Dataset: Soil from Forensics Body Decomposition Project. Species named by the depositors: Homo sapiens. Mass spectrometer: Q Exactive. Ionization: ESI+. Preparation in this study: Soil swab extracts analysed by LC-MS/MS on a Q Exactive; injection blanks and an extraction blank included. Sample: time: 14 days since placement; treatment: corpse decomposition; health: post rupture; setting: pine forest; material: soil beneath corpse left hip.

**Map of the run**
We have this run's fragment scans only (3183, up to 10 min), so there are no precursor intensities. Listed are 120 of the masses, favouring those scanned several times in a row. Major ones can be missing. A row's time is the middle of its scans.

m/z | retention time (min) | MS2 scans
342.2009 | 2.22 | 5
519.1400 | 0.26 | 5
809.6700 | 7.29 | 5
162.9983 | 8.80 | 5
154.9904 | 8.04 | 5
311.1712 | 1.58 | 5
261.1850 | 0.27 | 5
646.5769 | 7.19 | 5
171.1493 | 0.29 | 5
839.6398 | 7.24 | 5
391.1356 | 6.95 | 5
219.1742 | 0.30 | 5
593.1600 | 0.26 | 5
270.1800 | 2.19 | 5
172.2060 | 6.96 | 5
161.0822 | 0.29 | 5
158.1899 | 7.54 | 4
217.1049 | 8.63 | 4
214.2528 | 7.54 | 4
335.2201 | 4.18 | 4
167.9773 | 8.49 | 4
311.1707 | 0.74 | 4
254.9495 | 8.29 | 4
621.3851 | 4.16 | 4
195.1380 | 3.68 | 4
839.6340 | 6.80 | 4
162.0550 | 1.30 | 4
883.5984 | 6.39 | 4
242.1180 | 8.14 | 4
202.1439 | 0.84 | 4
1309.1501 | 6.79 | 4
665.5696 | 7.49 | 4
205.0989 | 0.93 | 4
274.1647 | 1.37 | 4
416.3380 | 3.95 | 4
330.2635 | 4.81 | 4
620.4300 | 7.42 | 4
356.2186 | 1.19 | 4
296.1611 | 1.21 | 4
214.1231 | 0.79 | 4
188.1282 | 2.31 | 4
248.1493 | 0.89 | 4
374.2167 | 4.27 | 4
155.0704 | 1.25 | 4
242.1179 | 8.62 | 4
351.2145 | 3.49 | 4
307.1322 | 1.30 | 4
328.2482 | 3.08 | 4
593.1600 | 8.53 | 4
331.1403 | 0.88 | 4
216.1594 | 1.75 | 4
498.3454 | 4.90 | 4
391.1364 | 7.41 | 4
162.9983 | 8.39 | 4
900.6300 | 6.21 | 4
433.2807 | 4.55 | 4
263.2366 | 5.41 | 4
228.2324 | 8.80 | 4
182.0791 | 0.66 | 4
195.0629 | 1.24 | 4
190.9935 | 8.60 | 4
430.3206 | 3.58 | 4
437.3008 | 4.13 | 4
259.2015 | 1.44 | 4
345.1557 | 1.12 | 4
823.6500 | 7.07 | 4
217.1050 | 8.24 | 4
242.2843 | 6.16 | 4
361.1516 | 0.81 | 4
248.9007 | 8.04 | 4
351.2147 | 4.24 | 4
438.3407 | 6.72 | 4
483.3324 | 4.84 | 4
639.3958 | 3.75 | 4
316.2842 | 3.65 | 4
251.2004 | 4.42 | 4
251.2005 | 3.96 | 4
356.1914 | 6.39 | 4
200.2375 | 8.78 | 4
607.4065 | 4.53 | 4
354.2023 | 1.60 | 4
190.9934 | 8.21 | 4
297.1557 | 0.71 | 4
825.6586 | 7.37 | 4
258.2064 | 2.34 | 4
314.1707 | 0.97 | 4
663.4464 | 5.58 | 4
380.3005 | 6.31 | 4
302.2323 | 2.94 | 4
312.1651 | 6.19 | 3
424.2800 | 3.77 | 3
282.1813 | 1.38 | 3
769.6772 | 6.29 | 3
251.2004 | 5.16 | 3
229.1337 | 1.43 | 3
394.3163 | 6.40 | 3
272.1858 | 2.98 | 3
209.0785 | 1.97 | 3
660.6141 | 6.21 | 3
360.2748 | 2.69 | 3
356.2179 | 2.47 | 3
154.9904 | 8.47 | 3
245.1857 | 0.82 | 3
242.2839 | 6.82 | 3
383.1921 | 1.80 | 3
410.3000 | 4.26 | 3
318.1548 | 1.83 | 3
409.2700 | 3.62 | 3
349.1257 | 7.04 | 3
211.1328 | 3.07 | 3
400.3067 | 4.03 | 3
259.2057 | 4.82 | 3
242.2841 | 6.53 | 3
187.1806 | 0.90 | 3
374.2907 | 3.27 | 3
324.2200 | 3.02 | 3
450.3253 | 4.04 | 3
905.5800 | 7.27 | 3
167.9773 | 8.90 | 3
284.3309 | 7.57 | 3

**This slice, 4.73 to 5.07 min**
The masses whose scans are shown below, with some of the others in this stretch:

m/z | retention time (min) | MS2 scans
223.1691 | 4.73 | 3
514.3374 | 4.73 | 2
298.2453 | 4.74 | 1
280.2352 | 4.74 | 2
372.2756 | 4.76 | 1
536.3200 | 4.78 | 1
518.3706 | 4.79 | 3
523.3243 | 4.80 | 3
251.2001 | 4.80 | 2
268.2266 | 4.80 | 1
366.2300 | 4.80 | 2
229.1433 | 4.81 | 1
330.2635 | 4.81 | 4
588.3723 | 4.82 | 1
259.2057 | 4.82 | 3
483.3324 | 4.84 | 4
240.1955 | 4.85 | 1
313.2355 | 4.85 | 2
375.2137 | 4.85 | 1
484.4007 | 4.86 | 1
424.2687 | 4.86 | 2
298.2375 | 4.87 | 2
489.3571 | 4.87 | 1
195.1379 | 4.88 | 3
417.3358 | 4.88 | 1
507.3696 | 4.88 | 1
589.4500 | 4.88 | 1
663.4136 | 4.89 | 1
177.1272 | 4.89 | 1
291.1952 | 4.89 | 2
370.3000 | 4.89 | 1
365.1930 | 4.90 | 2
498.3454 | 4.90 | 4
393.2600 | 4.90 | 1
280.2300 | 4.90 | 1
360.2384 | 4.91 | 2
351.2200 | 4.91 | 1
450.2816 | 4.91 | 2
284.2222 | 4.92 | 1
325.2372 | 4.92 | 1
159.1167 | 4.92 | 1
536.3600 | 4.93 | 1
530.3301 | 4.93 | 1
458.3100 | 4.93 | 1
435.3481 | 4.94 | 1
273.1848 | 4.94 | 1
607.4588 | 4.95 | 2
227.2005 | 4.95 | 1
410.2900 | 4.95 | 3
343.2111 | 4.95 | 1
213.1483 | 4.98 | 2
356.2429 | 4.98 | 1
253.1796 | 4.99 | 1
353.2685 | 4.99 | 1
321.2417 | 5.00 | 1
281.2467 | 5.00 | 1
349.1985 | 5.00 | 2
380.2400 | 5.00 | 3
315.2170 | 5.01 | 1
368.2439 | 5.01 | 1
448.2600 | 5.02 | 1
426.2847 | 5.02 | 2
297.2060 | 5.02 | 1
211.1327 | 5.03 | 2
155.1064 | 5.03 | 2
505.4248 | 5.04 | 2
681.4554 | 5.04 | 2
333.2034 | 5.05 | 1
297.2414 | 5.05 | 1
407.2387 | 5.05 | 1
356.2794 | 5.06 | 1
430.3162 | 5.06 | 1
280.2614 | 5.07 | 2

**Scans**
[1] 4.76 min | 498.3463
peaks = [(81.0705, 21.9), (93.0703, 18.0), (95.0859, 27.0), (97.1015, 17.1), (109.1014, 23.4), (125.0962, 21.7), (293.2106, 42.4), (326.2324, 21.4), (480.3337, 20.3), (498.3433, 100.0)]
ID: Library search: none. Formula: undetermined. Small ions: 109.1014 C8H13+, 97.1015 C7H13+, 95.0859 C7H11+, 93.0703 C7H9+, 81.0705 C6H9+.

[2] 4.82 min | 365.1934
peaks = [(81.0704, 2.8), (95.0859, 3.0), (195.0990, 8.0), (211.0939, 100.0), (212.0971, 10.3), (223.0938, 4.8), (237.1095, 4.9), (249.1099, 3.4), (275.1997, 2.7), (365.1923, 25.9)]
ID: Ion C18H30NaO6+, likely [M+Na]+ of C18H30O6; structure open. Estimated probability 0.84.
Peak assignments: 365.1923 = precursor; 237.1095 = C11H18NaO4+; 223.0938 = C10H16NaO4+; 211.0939 = C9H16NaO4+; 195.0990 = C9H16NaO3+

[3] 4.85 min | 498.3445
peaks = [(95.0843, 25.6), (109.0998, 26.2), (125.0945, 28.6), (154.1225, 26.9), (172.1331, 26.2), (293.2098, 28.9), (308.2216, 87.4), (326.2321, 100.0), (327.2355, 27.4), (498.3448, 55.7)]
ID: Tentative composition C27H48NO7+. This scan alone may not settle the call. Estimated probability 0.83.
Peak assignments: 498.3448 = precursor; 326.2321 = C18H32NO4+; 308.2216 = C18H30NO3+; 172.1331 = C9H18NO2+; 154.1225 = C9H16NO+

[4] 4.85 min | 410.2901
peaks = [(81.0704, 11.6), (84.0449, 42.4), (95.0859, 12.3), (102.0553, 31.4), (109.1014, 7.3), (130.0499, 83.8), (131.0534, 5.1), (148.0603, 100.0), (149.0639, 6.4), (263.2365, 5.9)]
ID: Ion C23H40NO5+, likely [M+H]+ of C23H39NO5; structure open. Estimated probability 0.98. Likely class: Carboxylic acids and derivatives.
Peak assignments: 263.2365 = C18H31O+; 148.0603 = C5H10NO4+; 130.0499 = C5H8NO3+; 109.1014 = C8H13+; 102.0553 = C4H8NO2+; 95.0859 = C7H11+; 84.0449 = C4H6NO+; 81.0704 = C6H9+

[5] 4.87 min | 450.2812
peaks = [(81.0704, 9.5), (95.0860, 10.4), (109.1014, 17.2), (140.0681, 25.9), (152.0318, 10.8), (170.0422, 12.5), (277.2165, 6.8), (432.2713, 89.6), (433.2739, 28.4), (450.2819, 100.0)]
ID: Tentative composition C23H41NNaO6+. Another ion of the same compound would help confirm this. Estimated probability 0.61.
Peak assignments: 450.2819 = precursor; 432.2713 = C23H39NNaO5+; 277.2165 = C18H29O2+; 170.0422 = C5H9NNaO4+; 152.0318 = C5H7NNaO3+; 140.0681 = C5H11NNaO2+; 109.1014 = C8H13+; 95.0860 = C7H11+; 81.0704 = C6H9+

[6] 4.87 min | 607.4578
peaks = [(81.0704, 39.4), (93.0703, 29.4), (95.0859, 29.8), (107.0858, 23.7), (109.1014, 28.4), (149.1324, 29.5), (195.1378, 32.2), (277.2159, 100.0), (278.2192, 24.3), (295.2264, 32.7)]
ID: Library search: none. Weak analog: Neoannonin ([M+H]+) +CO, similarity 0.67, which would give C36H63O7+. Formula candidates: C36H63O7+, score 0.58. If right, neutral C36H62O7, [M+H]+. Assuming C36H63O7+: fragments: 295.2264 C18H31O3+, 277.2159 C18H29O2+, 195.1378 C12H19O2+, 149.1324 C11H17+, 109.1014 C8H13+, 107.0858 C8H11+, 95.0859 C7H11+, 93.0703 C7H9+, 81.0704 C6H9+.

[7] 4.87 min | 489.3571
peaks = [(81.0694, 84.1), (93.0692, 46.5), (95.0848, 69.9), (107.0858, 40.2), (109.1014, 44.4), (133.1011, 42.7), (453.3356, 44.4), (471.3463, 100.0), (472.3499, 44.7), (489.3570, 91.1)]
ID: Ion formula C30H49O5+; adduct and structure open. Estimated probability 1.00.
Peak assignments: 489.3570 = precursor; 471.3463 = C30H47O4+; 453.3356 = C30H45O3+; 109.1014 = C8H13+; 107.0858 = C8H11+; 95.0848 = C7H11+; 93.0692 = C7H9+; 81.0694 = C6H9+

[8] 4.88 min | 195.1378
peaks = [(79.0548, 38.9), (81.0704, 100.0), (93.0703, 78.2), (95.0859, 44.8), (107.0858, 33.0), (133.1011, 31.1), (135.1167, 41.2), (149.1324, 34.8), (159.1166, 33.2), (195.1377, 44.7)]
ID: Ion formula C12H19O2+; adduct and structure open. Estimated probability 1.00.
Peak assignments: 195.1377 = precursor; 159.1166 = C12H15+; 149.1324 = C11H17+; 135.1167 = C10H15+; 107.0858 = C8H11+; 95.0859 = C7H11+; 93.0703 = C7H9+; 81.0704 = C6H9+; 79.0548 = C6H7+

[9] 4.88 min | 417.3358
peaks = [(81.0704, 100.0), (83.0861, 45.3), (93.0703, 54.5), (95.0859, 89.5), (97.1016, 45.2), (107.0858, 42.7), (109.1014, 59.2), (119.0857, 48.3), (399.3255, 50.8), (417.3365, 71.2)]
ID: Ion formula C27H45O3+; adduct and structure open. Estimated probability 1.00.
Peak assignments: 417.3365 = precursor; 399.3255 = C27H43O2+; 119.0857 = C9H11+; 109.1014 = C8H13+; 107.0858 = C8H11+; 97.1016 = C7H13+; 95.0859 = C7H11+; 93.0703 = C7H9+; 83.0861 = C6H11+; 81.0704 = C6H9+

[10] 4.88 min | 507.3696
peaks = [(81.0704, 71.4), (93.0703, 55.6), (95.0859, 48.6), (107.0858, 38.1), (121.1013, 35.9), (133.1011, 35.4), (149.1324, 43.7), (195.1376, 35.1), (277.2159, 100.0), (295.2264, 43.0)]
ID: Ion C30H51O6+, likely [M+H]+ of C30H50O6; structure open. Estimated probability 0.71.
Peak assignments: 295.2264 = C18H31O3+; 277.2159 = C18H29O2+; 195.1376 = C12H19O2+; 149.1324 = C11H17+; 107.0858 = C8H11+; 95.0859 = C7H11+; 93.0703 = C7H9+; 81.0704 = C6H9+

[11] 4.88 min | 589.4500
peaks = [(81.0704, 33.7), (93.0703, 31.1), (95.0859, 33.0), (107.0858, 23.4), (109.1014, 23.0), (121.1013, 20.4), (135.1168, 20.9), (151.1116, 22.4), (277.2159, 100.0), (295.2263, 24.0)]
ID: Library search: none. Formula candidates: C33H65O6S+, score 0.09. Small ions: 135.1168 C10H15+, 109.1014 C8H13+, 107.0858 C8H11+, 95.0859 C7H11+, 93.0703 C7H9+, 81.0704 C6H9+.

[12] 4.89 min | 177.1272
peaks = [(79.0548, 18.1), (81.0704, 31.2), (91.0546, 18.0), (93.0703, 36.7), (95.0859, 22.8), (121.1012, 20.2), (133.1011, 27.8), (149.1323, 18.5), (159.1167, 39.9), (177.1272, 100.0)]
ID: Ion formula C12H17O+; adduct and structure open. Estimated probability 1.00.
Peak assignments: 177.1272 = precursor; 159.1167 = C12H15+; 149.1323 = C11H17+; 95.0859 = C7H11+; 93.0703 = C7H9+; 91.0546 = C7H7+; 81.0704 = C6H9+; 79.0548 = C6H7+

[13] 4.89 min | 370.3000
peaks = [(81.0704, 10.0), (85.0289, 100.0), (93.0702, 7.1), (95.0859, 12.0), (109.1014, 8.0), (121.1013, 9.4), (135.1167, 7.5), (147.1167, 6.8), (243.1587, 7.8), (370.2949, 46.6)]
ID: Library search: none. Formula: undetermined. Small ions: 147.1167 C11H15+, 135.1167 C10H15+, 109.1014 C8H13+, 95.0859 C7H11+, 93.0702 C7H9+, 85.0289 C4H5O2+, 81.0704 C6H9+.

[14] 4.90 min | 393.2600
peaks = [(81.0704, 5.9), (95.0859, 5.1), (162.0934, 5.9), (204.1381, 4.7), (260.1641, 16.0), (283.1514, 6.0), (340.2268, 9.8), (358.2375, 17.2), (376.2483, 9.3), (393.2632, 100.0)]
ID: Tentative composition C21H38NaO5+. This scan alone may not settle the call.

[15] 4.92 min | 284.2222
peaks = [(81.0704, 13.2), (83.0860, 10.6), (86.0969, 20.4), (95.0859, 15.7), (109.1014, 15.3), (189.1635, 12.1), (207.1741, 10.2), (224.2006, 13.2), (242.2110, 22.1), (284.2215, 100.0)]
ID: Ion formula C16H30NO3+; adduct and structure open. Estimated probability 1.00.
Peak assignments: 284.2215 = precursor; 242.2110 = C14H28NO2+; 224.2006 = C14H26NO+; 207.1741 = C14H23O+; 189.1635 = C14H21+; 109.1014 = C8H13+; 95.0859 = C7H11+; 86.0969 = C5H12N+; 83.0860 = C6H11+; 81.0704 = C6H9+

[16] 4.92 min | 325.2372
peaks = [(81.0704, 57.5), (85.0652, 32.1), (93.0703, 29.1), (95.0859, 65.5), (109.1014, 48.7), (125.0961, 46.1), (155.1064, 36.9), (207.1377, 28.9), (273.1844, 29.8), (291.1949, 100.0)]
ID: Ion C19H33O4+, likely [M+H]+ of C19H32O4; structure open. Estimated probability 0.84.
Peak assignments: 291.1949 = C18H27O3+; 273.1844 = C18H25O2+; 207.1377 = C13H19O2+; 155.1064 = C9H15O2+; 109.1014 = C8H13+; 95.0859 = C7H11+; 93.0703 = C7H9+; 85.0652 = C5H9O+; 81.0704 = C6H9+

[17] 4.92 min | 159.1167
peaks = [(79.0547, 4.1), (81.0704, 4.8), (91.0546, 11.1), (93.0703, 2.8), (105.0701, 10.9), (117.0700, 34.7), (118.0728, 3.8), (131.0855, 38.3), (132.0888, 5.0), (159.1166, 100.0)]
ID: Ion formula C12H15+; adduct and structure open. Estimated probability 1.00.
Peak assignments: 159.1166 = precursor; 131.0855 = C10H11+; 117.0700 = C9H9+; 105.0701 = C8H9+; 93.0703 = C7H9+; 91.0546 = C7H7+; 81.0704 = C6H9+; 79.0547 = C6H7+

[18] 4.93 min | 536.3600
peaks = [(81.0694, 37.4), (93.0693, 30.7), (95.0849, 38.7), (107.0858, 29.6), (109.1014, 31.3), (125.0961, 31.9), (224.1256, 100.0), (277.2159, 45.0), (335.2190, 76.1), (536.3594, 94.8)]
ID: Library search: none. Formula: undetermined. Small ions: 109.1014 C8H13+, 107.0858 C8H11+, 81.0694 C6H9+.

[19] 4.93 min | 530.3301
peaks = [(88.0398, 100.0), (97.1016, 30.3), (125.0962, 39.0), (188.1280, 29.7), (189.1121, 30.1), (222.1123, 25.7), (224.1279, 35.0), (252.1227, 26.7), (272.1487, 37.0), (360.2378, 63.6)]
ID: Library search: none. Formula candidates: C27H48NO9+, score 0.21. Small ions: 97.1016 C7H13+, 88.0398 C3H6NO2+.

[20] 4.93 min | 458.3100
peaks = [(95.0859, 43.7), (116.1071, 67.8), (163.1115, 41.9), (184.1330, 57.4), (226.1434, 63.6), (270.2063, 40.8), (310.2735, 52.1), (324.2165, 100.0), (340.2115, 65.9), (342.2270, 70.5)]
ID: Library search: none. Formula candidates: C24H44NO7+, score 0.43. Small ions: 116.1071 C6H14NO+, 95.0859 C7H11+.

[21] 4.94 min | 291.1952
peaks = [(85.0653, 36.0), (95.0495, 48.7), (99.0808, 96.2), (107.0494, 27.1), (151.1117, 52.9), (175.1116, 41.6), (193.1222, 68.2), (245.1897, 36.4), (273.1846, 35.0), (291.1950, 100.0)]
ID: Ion formula C18H27O3+; adduct and structure open. Estimated probability 1.00.
Peak assignments: 291.1950 = precursor; 273.1846 = C18H25O2+; 245.1897 = C17H25O+; 193.1222 = C12H17O2+; 175.1116 = C12H15O+; 151.1117 = C10H15O+; 107.0494 = C7H7O+; 99.0808 = C6H11O+; 95.0495 = C6H7O+; 85.0653 = C5H9O+

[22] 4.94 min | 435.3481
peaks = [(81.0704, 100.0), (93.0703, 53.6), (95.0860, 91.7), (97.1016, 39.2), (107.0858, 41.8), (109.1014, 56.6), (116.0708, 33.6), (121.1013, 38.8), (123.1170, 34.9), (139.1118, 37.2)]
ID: Ion formula C27H47O4+; adduct and structure open. Estimated probability 0.97.
Peak assignments: 139.1118 = C9H15O+; 123.1170 = C9H15+; 109.1014 = C8H13+; 107.0858 = C8H11+; 97.1016 = C7H13+; 95.0860 = C7H11+; 93.0703 = C7H9+; 81.0704 = C6H9+

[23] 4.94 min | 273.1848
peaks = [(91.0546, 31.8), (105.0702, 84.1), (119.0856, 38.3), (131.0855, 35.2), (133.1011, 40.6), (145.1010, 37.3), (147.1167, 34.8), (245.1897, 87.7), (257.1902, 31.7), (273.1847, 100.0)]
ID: Ion formula C18H25O2+; adduct and structure open. Estimated probability 0.99.
Peak assignments: 273.1847 = precursor; 245.1897 = C17H25O+; 147.1167 = C11H15+; 145.1010 = C11H13+; 131.0855 = C10H11+; 119.0856 = C9H11+; 105.0702 = C8H9+; 91.0546 = C7H7+

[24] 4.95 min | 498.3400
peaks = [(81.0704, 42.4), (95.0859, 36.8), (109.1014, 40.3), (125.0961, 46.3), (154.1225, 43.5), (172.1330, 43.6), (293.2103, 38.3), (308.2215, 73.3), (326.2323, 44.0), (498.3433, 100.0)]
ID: Ion formula C27H48NO7+; adduct and structure open. Estimated probability 0.92.
Peak assignments: 498.3433 = precursor; 326.2323 = C18H32NO4+; 308.2215 = C18H30NO3+; 172.1330 = C9H18NO2+; 154.1225 = C9H16NO+; 109.1014 = C8H13+; 95.0859 = C7H11+; 81.0704 = C6H9+

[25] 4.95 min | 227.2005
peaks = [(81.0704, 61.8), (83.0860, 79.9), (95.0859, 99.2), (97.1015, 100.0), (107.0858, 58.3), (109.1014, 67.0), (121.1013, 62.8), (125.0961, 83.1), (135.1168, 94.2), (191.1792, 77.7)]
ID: Ion formula C14H27O2+; adduct and structure open. Estimated probability 1.00.
Peak assignments: 191.1792 = C14H23+; 109.1014 = C8H13+; 107.0858 = C8H11+; 97.1015 = C7H13+; 95.0859 = C7H11+; 83.0860 = C6H11+; 81.0704 = C6H9+

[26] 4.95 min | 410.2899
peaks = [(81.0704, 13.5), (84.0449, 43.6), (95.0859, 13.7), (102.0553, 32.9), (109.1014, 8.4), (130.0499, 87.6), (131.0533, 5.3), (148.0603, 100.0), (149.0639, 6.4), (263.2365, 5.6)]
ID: Ion C23H40NO5+, likely [M+H]+ of C23H39NO5; structure open. Estimated probability 0.98. Likely class: Carboxylic acids and derivatives.
Peak assignments: 263.2365 = C18H31O+; 148.0603 = C5H10NO4+; 130.0499 = C5H8NO3+; 109.1014 = C8H13+; 102.0553 = C4H8NO2+; 95.0859 = C7H11+; 84.0449 = C4H6NO+; 81.0704 = C6H9+

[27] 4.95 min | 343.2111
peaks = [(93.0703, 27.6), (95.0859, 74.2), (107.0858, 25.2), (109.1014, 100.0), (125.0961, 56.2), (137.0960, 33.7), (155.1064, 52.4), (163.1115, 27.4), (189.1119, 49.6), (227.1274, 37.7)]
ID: Comes out with scan 2, and together they fit one molecule, C18H30O6, as [M+Na]+ there and [M+H]+ here. So this ion is probably C18H31O6+.
Peak assignments: 227.1274 = C12H19O4+; 189.1119 = C9H17O4+; 163.1115 = C11H15O+; 155.1064 = C9H15O2+; 137.0960 = C9H13O+; 109.1014 = C8H13+; 107.0858 = C8H11+; 95.0859 = C7H11+; 93.0703 = C7H9+

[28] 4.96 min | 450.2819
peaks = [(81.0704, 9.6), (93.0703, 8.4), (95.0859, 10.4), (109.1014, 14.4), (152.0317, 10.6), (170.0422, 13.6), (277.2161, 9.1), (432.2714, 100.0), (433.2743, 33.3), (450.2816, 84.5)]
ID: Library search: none. Formula: undetermined. Mass differences fit H2O to 432.2714. Small ions: 109.1014 C8H13+, 95.0859 C7H11+, 93.0703 C7H9+, 81.0704 C6H9+.

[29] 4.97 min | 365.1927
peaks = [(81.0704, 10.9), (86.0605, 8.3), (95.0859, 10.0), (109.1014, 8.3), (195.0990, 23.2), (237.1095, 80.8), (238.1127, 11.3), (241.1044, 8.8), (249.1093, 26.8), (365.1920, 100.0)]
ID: Tentative composition C18H30NaO6+. Estimated probability 0.59.
Peak assignments: 365.1920 = precursor; 249.1093 = C12H18NaO4+; 241.1044 = C10H18NaO5+; 237.1095 = C11H18NaO4+; 195.0990 = C9H16NaO3+; 109.1014 = C8H13+; 95.0859 = C7H11+; 81.0704 = C6H9+

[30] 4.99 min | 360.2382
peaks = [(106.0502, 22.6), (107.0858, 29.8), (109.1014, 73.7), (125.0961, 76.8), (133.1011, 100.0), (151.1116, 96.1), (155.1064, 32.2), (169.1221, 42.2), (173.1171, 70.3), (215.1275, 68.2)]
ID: Comes out with scan 2, and together they fit one molecule, C18H30O6, as [M+Na]+ there and [M+NH4]+ here. That would make the ion C18H34NO6+.
Peak assignments: 215.1275 = C11H19O4+; 173.1171 = C9H17O3+; 169.1221 = C10H17O2+; 155.1064 = C9H15O2+; 151.1116 = C10H15O+; 109.1014 = C8H13+; 107.0858 = C8H11+

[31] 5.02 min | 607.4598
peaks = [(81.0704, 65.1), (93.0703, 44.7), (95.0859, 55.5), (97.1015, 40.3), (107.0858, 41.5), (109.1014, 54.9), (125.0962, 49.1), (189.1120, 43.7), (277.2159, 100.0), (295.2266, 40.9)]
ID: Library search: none. Formula candidates: C35H64N2O4P+, score 0.13. Small ions: 109.1014 C8H13+, 107.0858 C8H11+, 97.1015 C7H13+, 95.0859 C7H11+, 93.0703 C7H9+, 81.0704 C6H9+.

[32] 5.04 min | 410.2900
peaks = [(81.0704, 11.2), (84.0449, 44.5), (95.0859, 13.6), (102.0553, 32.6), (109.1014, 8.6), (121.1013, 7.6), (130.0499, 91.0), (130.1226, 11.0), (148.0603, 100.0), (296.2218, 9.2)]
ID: Ion C23H40NO5+, likely [M+H]+ of C23H39NO5; structure open. Estimated probability 0.96. Likely class: Carboxylic acids and derivatives.
Peak assignments: 296.2218 = C17H30NO3+; 148.0603 = C5H10NO4+; 130.1226 = C7H16NO+; 130.0499 = C5H8NO3+; 109.1014 = C8H13+; 102.0553 = C4H8NO2+; 95.0859 = C7H11+; 84.0449 = C4H6NO+; 81.0704 = C6H9+

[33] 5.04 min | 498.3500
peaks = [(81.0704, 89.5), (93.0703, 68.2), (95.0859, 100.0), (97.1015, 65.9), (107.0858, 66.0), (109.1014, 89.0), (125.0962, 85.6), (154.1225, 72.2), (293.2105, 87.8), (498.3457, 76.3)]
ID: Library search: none. Formula: undetermined. Small ions: 109.1014 C8H13+, 107.0858 C8H11+, 97.1015 C7H13+, 95.0859 C7H11+, 93.0703 C7H9+, 81.0704 C6H9+.

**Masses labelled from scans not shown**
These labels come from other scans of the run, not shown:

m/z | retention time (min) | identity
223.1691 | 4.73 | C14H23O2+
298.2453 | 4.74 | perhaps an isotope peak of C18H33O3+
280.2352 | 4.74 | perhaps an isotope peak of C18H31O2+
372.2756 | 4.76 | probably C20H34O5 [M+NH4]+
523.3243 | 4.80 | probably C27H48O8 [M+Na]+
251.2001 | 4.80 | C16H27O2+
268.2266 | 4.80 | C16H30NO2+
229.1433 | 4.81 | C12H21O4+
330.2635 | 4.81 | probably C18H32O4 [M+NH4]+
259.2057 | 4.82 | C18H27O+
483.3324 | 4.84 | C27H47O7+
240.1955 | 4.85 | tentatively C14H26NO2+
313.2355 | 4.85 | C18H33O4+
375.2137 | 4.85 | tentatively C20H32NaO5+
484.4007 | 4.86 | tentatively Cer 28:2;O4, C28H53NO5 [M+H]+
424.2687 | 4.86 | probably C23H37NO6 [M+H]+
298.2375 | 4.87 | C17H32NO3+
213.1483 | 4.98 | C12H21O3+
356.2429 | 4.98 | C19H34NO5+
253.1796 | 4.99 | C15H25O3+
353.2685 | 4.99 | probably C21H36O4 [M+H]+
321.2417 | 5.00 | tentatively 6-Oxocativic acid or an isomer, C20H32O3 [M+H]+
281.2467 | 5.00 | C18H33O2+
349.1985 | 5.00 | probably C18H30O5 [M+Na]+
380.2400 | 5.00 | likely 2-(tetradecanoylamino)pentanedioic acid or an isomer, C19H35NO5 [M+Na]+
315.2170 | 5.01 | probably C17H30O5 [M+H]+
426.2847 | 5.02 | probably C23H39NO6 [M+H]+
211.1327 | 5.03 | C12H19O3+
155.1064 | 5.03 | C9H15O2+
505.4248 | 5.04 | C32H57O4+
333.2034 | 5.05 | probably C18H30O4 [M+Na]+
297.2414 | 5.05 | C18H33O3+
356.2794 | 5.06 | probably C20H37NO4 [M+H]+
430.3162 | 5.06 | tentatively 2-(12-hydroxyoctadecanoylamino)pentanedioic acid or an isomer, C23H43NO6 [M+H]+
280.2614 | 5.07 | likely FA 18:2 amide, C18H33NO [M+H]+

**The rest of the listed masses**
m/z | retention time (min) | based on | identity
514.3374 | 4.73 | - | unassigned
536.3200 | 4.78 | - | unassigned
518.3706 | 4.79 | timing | probably [M+NH4]+ of the molecule that gives 523.3243 (C27H48O8)
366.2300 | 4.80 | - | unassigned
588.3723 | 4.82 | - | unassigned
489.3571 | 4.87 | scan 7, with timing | probably [M+H-H2O]+ of the molecule that gives 507.3696 (C30H50O6)
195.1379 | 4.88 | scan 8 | C12H19O2+
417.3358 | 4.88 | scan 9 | C27H45O3+
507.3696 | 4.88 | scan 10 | probably C30H50O6 [M+H]+
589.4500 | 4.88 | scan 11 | unassigned
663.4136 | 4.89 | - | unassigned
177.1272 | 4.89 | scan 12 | C12H17O+
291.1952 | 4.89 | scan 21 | C18H27O3+
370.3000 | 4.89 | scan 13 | unassigned
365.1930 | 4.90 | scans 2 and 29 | probably C18H30O6 [M+Na]+
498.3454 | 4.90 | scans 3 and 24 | tentatively C27H48NO7+
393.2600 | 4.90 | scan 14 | tentatively C21H38NaO5+
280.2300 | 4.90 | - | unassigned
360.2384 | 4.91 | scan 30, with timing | probably [M+NH4]+ of the molecule that gives 365.1930 (C18H30O6)
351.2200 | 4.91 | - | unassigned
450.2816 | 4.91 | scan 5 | tentatively C23H41NNaO6+
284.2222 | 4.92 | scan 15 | C16H30NO3+
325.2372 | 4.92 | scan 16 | probably C19H32O4 [M+H]+
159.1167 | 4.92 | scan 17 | C12H15+
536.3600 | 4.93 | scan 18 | unassigned
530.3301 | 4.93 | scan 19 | unassigned
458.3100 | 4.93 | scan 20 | unassigned
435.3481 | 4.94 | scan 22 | C27H47O4+
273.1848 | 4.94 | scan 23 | C18H25O2+
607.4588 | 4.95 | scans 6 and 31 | unassigned
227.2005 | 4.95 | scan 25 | C14H27O2+
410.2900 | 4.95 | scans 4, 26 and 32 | probably C23H39NO5 [M+H]+
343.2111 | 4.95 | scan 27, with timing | probably [M+H]+ of the molecule that gives 365.1930 (C18H30O6)
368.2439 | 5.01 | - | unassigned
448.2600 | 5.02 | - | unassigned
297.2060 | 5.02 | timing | probably [M+H-H2O]+ of the molecule that gives 315.2170 (C17H30O5)
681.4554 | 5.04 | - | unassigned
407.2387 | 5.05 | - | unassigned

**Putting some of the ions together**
- At 4.80 min, 2 masses probably come from one molecule, C27H48O8: 523.3243 [M+Na]+ and 518.3706 [M+NH4]+.
- At 4.88 min, 2 masses probably come from one molecule, C30H50O6: 507.3696 [M+H]+ and 489.3571 [M+H-H2O]+.
- At 4.90 min, 3 masses probably come from one molecule, C18H30O6: 365.1930 [M+Na]+, 343.2111 [M+H]+ and 360.2384 [M+NH4]+.
- At 5.01 min, 2 masses probably come from one molecule, C17H30O5: 315.2170 [M+H]+ and 297.2060 [M+H-H2O]+.